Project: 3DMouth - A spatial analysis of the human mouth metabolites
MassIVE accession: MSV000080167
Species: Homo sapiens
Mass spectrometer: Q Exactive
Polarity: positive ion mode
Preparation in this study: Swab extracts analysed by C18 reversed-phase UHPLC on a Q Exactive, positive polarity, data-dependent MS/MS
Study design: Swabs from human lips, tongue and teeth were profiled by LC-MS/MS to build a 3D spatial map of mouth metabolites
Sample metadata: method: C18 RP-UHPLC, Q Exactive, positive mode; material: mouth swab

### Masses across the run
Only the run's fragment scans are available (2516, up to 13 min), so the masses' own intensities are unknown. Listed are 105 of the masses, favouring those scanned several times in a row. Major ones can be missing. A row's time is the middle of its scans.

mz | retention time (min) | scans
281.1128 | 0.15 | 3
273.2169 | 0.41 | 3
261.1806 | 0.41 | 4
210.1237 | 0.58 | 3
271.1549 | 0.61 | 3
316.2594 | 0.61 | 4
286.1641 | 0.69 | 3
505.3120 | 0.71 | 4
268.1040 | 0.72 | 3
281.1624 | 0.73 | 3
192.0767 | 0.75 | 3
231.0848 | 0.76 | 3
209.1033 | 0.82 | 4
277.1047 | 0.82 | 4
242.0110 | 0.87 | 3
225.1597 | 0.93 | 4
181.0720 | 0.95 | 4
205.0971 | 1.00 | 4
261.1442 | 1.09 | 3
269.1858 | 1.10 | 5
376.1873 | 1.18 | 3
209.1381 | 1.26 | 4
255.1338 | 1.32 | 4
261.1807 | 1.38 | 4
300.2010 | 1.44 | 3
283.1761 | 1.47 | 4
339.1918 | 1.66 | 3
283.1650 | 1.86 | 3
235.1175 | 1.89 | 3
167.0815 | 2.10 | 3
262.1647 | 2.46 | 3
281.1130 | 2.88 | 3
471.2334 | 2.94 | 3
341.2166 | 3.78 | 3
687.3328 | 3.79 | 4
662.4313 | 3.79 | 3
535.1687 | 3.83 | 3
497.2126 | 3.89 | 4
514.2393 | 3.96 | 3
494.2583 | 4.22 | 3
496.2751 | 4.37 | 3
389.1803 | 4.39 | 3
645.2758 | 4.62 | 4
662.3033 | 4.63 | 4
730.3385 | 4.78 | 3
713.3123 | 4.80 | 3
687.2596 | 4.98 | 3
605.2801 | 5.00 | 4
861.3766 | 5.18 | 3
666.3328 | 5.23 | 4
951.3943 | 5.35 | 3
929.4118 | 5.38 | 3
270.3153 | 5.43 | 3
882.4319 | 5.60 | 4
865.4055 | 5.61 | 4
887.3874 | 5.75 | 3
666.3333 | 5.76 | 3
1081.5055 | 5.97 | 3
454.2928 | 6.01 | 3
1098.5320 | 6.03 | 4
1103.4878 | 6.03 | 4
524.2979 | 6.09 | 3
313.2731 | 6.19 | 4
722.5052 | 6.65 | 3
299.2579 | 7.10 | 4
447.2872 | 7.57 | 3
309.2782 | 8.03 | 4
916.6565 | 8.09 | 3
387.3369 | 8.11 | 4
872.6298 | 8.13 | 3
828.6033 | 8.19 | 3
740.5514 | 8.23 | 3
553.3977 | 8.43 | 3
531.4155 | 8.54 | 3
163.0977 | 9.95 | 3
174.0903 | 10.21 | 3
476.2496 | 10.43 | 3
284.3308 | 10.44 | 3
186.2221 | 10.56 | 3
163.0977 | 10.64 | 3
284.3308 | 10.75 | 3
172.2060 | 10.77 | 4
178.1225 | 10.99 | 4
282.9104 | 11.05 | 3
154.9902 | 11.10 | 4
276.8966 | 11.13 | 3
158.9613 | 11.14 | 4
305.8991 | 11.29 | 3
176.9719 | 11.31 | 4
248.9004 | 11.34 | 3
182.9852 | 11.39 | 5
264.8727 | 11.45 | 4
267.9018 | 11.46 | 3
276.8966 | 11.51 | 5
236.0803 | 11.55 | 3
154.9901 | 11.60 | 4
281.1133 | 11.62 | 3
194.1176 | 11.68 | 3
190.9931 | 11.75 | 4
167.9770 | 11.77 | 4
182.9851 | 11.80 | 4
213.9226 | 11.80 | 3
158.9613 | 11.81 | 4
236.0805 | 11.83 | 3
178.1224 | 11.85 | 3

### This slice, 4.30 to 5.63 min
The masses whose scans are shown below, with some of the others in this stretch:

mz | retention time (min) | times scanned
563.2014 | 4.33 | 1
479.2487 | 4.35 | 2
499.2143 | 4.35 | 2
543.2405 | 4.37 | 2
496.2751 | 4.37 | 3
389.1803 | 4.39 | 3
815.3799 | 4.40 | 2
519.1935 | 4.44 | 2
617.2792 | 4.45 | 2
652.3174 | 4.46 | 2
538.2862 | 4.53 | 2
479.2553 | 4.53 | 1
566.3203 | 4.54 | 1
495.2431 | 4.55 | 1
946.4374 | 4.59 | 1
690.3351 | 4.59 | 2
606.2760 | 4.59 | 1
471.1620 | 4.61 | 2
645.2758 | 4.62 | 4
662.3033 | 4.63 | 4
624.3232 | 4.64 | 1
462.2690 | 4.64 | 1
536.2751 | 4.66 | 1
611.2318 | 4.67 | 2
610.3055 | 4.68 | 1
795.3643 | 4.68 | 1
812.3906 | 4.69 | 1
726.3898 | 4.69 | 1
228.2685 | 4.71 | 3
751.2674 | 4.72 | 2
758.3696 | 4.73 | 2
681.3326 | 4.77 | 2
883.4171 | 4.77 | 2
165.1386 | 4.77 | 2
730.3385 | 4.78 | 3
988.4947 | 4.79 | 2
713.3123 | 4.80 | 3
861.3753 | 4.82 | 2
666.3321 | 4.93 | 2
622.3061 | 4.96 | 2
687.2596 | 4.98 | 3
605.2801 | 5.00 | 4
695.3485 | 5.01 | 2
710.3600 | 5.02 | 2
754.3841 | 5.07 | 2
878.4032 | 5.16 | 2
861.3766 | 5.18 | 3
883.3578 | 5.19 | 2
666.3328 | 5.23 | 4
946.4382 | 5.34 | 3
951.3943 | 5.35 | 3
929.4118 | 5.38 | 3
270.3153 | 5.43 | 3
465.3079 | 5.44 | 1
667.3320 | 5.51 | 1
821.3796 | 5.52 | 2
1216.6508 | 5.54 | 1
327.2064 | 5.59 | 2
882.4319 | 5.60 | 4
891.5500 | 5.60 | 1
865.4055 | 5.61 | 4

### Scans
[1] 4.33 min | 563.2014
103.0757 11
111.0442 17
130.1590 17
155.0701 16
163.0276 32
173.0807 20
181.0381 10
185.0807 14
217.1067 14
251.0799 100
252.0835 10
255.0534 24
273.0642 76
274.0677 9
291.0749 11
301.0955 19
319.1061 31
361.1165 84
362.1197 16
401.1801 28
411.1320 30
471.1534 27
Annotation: Fragments with one fitting formula: 130.1590 C8H20N+, 111.0442 C6H7O2+, 103.0757 C5H11O2+.

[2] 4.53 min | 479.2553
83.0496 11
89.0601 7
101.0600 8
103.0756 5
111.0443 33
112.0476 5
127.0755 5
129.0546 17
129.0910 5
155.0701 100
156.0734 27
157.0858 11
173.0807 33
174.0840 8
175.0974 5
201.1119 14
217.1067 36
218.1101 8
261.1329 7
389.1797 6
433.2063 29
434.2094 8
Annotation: Fragments with one fitting formula: 129.0910 C7H13O2+, 129.0546 C6H9O3+, 111.0443 C6H7O2+, 101.0600 C5H9O2+, 89.0601 C4H9O2+, 83.0496 C5H7O+.

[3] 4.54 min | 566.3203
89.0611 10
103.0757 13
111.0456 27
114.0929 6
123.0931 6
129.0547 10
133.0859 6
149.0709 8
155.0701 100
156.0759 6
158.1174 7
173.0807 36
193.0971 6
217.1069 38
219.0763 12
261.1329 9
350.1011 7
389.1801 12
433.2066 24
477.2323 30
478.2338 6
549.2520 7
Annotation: Tentative formulas, best first: C25H49N3O9P+, score 0.17. Fragments with one fitting formula: 133.0859 C6H13O3+, 129.0547 C6H9O3+, 103.0757 C5H11O2+.

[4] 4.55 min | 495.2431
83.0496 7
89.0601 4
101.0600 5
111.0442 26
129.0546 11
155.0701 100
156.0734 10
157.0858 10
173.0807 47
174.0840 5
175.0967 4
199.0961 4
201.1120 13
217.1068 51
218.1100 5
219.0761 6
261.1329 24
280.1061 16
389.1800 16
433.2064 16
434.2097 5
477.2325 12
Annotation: Neutral losses: H2O to 477.2325. Fragments with one fitting formula: 129.0546 C6H9O3+, 111.0442 C6H7O2+, 83.0496 C5H7O+.

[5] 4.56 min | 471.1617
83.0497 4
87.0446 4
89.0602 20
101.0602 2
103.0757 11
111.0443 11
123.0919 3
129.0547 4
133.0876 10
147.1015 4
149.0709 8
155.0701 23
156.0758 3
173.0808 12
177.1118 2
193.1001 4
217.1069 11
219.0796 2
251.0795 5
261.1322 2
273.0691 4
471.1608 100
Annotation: Fragments with one fitting formula: 147.1015 C7H15O3+, 129.0547 C6H9O3+, 123.0919 C7H11N2+, 111.0443 C6H7O2+, 103.0757 C5H11O2+, 101.0602 C5H9O2+, 89.0602 C4H9O2+, 87.0446 C4H7O2+, 83.0497 C5H7O+. Commonly read as 89.0602 (polyethylene glycol unit), though other structures fit.

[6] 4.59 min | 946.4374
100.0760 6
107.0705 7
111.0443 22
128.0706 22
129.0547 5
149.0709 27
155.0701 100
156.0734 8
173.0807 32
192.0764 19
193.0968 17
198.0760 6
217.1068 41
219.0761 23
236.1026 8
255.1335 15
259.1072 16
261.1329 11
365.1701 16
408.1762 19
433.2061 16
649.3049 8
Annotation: Fragments with one fitting formula: 129.0547 C6H9O3+, 128.0706 C6H10NO2+, 111.0443 C6H7O2+, 107.0705 C4H11O3+, 100.0760 C5H10NO+.

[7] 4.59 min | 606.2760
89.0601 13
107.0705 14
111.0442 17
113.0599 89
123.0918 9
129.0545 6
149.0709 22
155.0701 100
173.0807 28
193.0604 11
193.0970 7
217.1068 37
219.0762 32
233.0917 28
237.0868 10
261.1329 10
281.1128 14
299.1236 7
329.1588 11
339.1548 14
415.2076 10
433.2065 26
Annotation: Fragments with one fitting formula: 129.0545 C6H9O3+, 123.0918 C7H11N2+, 113.0599 C6H9O2+, 111.0442 C6H7O2+, 107.0705 C4H11O3+, 89.0601 C4H9O2+.

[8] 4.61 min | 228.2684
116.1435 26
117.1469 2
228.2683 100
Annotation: The ion is C15H34N+. (p = 1.00). Class: Organonitrogen compounds.
Annotated peaks: m/z 116.1435 C7H18N+ loss of C8H16; m/z 228.2683 C15H34N+ precursor

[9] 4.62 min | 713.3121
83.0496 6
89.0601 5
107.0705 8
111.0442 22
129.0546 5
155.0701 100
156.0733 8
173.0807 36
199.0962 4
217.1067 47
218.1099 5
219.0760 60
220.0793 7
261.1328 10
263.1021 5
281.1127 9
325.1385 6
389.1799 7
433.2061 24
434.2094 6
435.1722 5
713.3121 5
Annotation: Fragments with one fitting formula: 111.0442 C6H7O2+, 107.0705 C4H11O3+, 83.0496 C5H7O+.

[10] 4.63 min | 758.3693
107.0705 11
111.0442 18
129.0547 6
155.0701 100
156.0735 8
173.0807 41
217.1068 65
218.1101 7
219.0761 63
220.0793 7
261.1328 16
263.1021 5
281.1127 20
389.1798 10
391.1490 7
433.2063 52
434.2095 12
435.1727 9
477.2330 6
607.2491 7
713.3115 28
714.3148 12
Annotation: Neutral losses: C2H7N to 713.3115. Fragments with one fitting formula: 129.0547 C6H9O3+, 111.0442 C6H7O2+, 107.0705 C4H11O3+.

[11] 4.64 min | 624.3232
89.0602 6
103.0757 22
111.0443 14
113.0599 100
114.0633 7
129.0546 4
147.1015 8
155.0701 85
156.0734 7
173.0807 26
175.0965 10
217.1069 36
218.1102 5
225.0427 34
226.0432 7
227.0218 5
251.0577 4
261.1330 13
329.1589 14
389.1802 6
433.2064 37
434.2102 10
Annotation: Ion formula probably C28H50NO14+. This spectrum alone may not be enough to confirm it. (p = 0.59).
Annotated peaks: m/z 89.0602 C4H9O2+; m/z 103.0757 C5H11O2+; m/z 111.0443 C6H7O2+; m/z 113.0599 C6H9O2+; m/z 129.0546 C6H9O3+; m/z 147.1015 C7H15O3+; m/z 173.0807 C8H13O4+; m/z 175.0965 C8H15O4+; m/z 217.1069 C10H17O5+; m/z 225.0427 C13H7NO3+•; m/z 261.1330 C12H21O6+; m/z 389.1802 C18H29O9+; m/z 433.2064 C20H33O10+ loss of C8H17NO4

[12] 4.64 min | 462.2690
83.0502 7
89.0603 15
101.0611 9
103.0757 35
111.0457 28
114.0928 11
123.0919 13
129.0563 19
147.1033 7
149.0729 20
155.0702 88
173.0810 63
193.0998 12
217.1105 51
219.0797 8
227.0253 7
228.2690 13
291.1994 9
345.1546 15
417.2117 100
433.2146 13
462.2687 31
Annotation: Ion formula probably C22H40NO9+. This spectrum alone may not be enough to confirm it. (p = 0.69).
Annotated peaks: m/z 83.0502 C5H7O+; m/z 89.0603 C4H9O2+; m/z 103.0757 C5H11O2+; m/z 173.0810 C8H13O4+; m/z 217.1105 C13H15NO2+•; m/z 228.2690 C15H34N+; m/z 345.1546 C16H25O8+ loss of C6H15NO; m/z 417.2117 C20H33O9+ loss of C2H7N; m/z 462.2687 C22H40NO9+ precursor

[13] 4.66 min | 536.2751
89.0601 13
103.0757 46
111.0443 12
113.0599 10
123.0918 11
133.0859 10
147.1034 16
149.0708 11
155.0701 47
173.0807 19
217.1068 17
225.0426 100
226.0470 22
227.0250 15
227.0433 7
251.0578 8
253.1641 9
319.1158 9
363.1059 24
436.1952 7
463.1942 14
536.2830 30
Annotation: Fragments with one fitting formula: 133.0859 C6H13O3+, 123.0918 C7H11N2+, 113.0599 C6H9O2+, 111.0443 C6H7O2+, 103.0757 C5H11O2+, 89.0601 C4H9O2+.

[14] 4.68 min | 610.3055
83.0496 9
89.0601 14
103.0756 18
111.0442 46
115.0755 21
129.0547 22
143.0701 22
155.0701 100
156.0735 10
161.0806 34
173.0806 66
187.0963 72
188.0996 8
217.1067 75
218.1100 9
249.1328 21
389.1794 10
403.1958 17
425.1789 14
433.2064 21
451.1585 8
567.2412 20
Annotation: Likely formula C27H44O14 ([M+NH4]+, ion C27H48NO14+). (p = 0.82).
Annotated peaks: m/z 83.0496 C5H7O+; m/z 89.0601 C4H9O2+; m/z 103.0756 C5H11O2+; m/z 111.0442 C6H7O2+; m/z 115.0755 C6H11O2+; m/z 129.0547 C6H9O3+; m/z 143.0701 C7H11O3+; m/z 161.0806 C7H13O4+; m/z 173.0806 C8H13O4+; m/z 187.0963 C9H15O4+; m/z 217.1067 C10H17O5+; m/z 403.1958 C19H31O9+; m/z 433.2064 C20H33O10+ loss of C7H15NO4

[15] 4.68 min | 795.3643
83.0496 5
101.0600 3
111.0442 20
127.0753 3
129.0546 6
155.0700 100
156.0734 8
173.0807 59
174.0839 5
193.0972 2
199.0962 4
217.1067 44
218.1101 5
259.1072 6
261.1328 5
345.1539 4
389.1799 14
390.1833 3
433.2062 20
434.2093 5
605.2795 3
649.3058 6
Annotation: Fragments with one fitting formula: 129.0546 C6H9O3+, 111.0442 C6H7O2+, 83.0496 C5H7O+.

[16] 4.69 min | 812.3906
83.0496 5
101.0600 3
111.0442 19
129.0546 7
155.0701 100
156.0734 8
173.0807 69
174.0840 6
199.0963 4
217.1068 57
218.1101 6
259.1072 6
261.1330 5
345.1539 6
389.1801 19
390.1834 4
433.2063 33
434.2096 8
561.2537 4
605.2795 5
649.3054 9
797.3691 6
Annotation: Fragments with one fitting formula: 129.0546 C6H9O3+, 111.0442 C6H7O2+.

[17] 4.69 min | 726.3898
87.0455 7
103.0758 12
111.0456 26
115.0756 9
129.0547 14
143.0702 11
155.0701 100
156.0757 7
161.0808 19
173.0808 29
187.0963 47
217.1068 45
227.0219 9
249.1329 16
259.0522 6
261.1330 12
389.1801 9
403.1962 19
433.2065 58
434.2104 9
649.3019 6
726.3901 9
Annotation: Fragments with one fitting formula: 143.0702 C7H11O3+, 129.0547 C6H9O3+, 115.0756 C6H11O2+, 103.0758 C5H11O2+.

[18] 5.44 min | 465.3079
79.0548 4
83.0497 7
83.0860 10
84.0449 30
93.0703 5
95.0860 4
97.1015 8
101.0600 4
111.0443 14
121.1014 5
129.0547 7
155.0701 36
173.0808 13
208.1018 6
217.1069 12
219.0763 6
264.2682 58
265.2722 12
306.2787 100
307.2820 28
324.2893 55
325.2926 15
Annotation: Likely the lipid PE-Cer 20:1;O2 (C22H45N2O6P, [M+H]+). (p = 0.82).
Annotated peaks: m/z 79.0548 C6H7+; m/z 83.0497 C5H7O+; m/z 83.0860 C6H11+; m/z 84.0449 C4H6NO+; m/z 93.0703 C7H9+; m/z 95.0860 C7H11+; m/z 97.1015 C7H13+; m/z 101.0600 C5H9O2+; m/z 111.0443 C6H7O2+; m/z 121.1014 C9H13+; m/z 129.0547 C6H9O3+; m/z 264.2682 C18H34N+; m/z 306.2787 C20H36NO+; m/z 324.2893 C20H38NO2+ loss of C2H8NO4P

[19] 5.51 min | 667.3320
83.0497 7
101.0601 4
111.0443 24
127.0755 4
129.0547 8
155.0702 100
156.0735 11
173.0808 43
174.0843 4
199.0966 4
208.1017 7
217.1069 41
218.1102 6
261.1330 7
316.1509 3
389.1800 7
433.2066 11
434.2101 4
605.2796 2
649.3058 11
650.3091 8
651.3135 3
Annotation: Fragments with one fitting formula: 129.0547 C6H9O3+, 111.0443 C6H7O2+, 83.0497 C5H7O+.

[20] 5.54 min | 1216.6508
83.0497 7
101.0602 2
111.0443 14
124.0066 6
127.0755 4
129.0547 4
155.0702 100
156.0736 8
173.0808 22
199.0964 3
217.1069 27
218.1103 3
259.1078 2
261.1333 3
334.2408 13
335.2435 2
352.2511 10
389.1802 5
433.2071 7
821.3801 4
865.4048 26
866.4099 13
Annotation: Fragments with one fitting formula: 111.0443 C6H7O2+, 83.0497 C5H7O+.

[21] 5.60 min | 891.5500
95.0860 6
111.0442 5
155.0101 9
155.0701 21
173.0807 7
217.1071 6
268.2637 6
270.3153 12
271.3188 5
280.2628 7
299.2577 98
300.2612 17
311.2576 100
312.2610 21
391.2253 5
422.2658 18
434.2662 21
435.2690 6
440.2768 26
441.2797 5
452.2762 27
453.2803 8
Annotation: Fragments with one fitting formula: 111.0442 C6H7O2+, 95.0860 C7H11+.

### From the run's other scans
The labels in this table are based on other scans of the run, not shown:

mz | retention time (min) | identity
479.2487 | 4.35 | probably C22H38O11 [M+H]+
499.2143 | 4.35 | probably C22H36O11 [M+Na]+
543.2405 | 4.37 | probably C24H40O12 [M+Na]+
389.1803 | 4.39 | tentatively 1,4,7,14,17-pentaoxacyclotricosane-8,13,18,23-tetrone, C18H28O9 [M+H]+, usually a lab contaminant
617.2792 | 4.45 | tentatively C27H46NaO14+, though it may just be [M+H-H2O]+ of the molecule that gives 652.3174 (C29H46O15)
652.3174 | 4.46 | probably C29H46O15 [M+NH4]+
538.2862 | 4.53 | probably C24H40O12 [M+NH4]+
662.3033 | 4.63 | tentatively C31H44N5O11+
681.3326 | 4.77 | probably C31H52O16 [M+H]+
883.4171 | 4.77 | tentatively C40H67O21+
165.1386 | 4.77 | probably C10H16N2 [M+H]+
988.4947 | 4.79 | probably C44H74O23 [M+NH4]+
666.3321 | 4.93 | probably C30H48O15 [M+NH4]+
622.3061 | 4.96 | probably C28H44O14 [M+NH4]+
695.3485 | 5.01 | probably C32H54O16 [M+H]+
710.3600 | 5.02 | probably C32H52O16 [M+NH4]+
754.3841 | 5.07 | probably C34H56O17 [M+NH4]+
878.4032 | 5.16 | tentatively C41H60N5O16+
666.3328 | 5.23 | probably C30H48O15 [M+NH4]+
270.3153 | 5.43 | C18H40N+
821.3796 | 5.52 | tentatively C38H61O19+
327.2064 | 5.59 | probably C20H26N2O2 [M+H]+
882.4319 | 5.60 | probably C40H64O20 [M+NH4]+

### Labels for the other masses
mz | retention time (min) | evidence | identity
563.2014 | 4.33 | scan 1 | no label
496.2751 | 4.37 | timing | probably [M+NH4]+ of the molecule that gives 479.2487 (C22H38O11)
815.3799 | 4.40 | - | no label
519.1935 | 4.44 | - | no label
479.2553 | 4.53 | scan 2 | no label
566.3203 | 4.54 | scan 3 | no label
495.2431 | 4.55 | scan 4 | no label
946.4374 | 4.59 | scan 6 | no label
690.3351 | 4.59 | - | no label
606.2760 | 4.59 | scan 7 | no label
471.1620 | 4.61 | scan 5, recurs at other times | no label (perhaps background, or a peak's tail)
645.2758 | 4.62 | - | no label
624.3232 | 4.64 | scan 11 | tentatively C28H50NO14+
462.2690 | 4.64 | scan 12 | tentatively C22H40NO9+
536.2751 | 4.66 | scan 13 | no label
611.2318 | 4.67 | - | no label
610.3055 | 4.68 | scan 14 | probably C27H44O14 [M+NH4]+
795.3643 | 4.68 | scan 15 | no label
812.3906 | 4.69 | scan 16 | no label
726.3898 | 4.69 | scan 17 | no label
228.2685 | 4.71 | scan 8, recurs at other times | C15H34N+ (perhaps background, or a peak's tail)
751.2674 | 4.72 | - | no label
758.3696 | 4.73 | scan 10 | no label
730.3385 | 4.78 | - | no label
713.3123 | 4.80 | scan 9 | no label
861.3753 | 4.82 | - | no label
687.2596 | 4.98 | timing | probably [M+K]+ of the molecule that gives 666.3321 (C30H48O15)
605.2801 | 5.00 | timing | probably [M+H]+ of the molecule that gives 622.3061 (C28H44O14)
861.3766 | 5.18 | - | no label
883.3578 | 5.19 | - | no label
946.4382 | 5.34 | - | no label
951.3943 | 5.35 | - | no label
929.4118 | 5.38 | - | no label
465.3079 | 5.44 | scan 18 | likely PE-Cer 20:1;O2, C22H45N2O6P [M+H]+
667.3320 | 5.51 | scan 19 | no label
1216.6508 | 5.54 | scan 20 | no label
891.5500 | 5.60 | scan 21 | no label
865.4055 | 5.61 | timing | probably [M+H]+ of the molecule that gives 882.4319 (C40H64O20)

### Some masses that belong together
- At 4.35 min, 2 masses probably come from one molecule, C22H38O11: 479.2487 [M+H]+ and 496.2751 [M+NH4]+.
- At 4.93 min, 2 masses probably come from one molecule, C30H48O15: 666.3321 [M+NH4]+ and 687.2596 [M+K]+.
- At 4.96 min, 2 masses probably come from one molecule, C28H44O14: 622.3061 [M+NH4]+ and 605.2801 [M+H]+.
- At 5.60 min, 2 masses probably come from one molecule, C40H64O20: 882.4319 [M+NH4]+ and 865.4055 [M+H]+.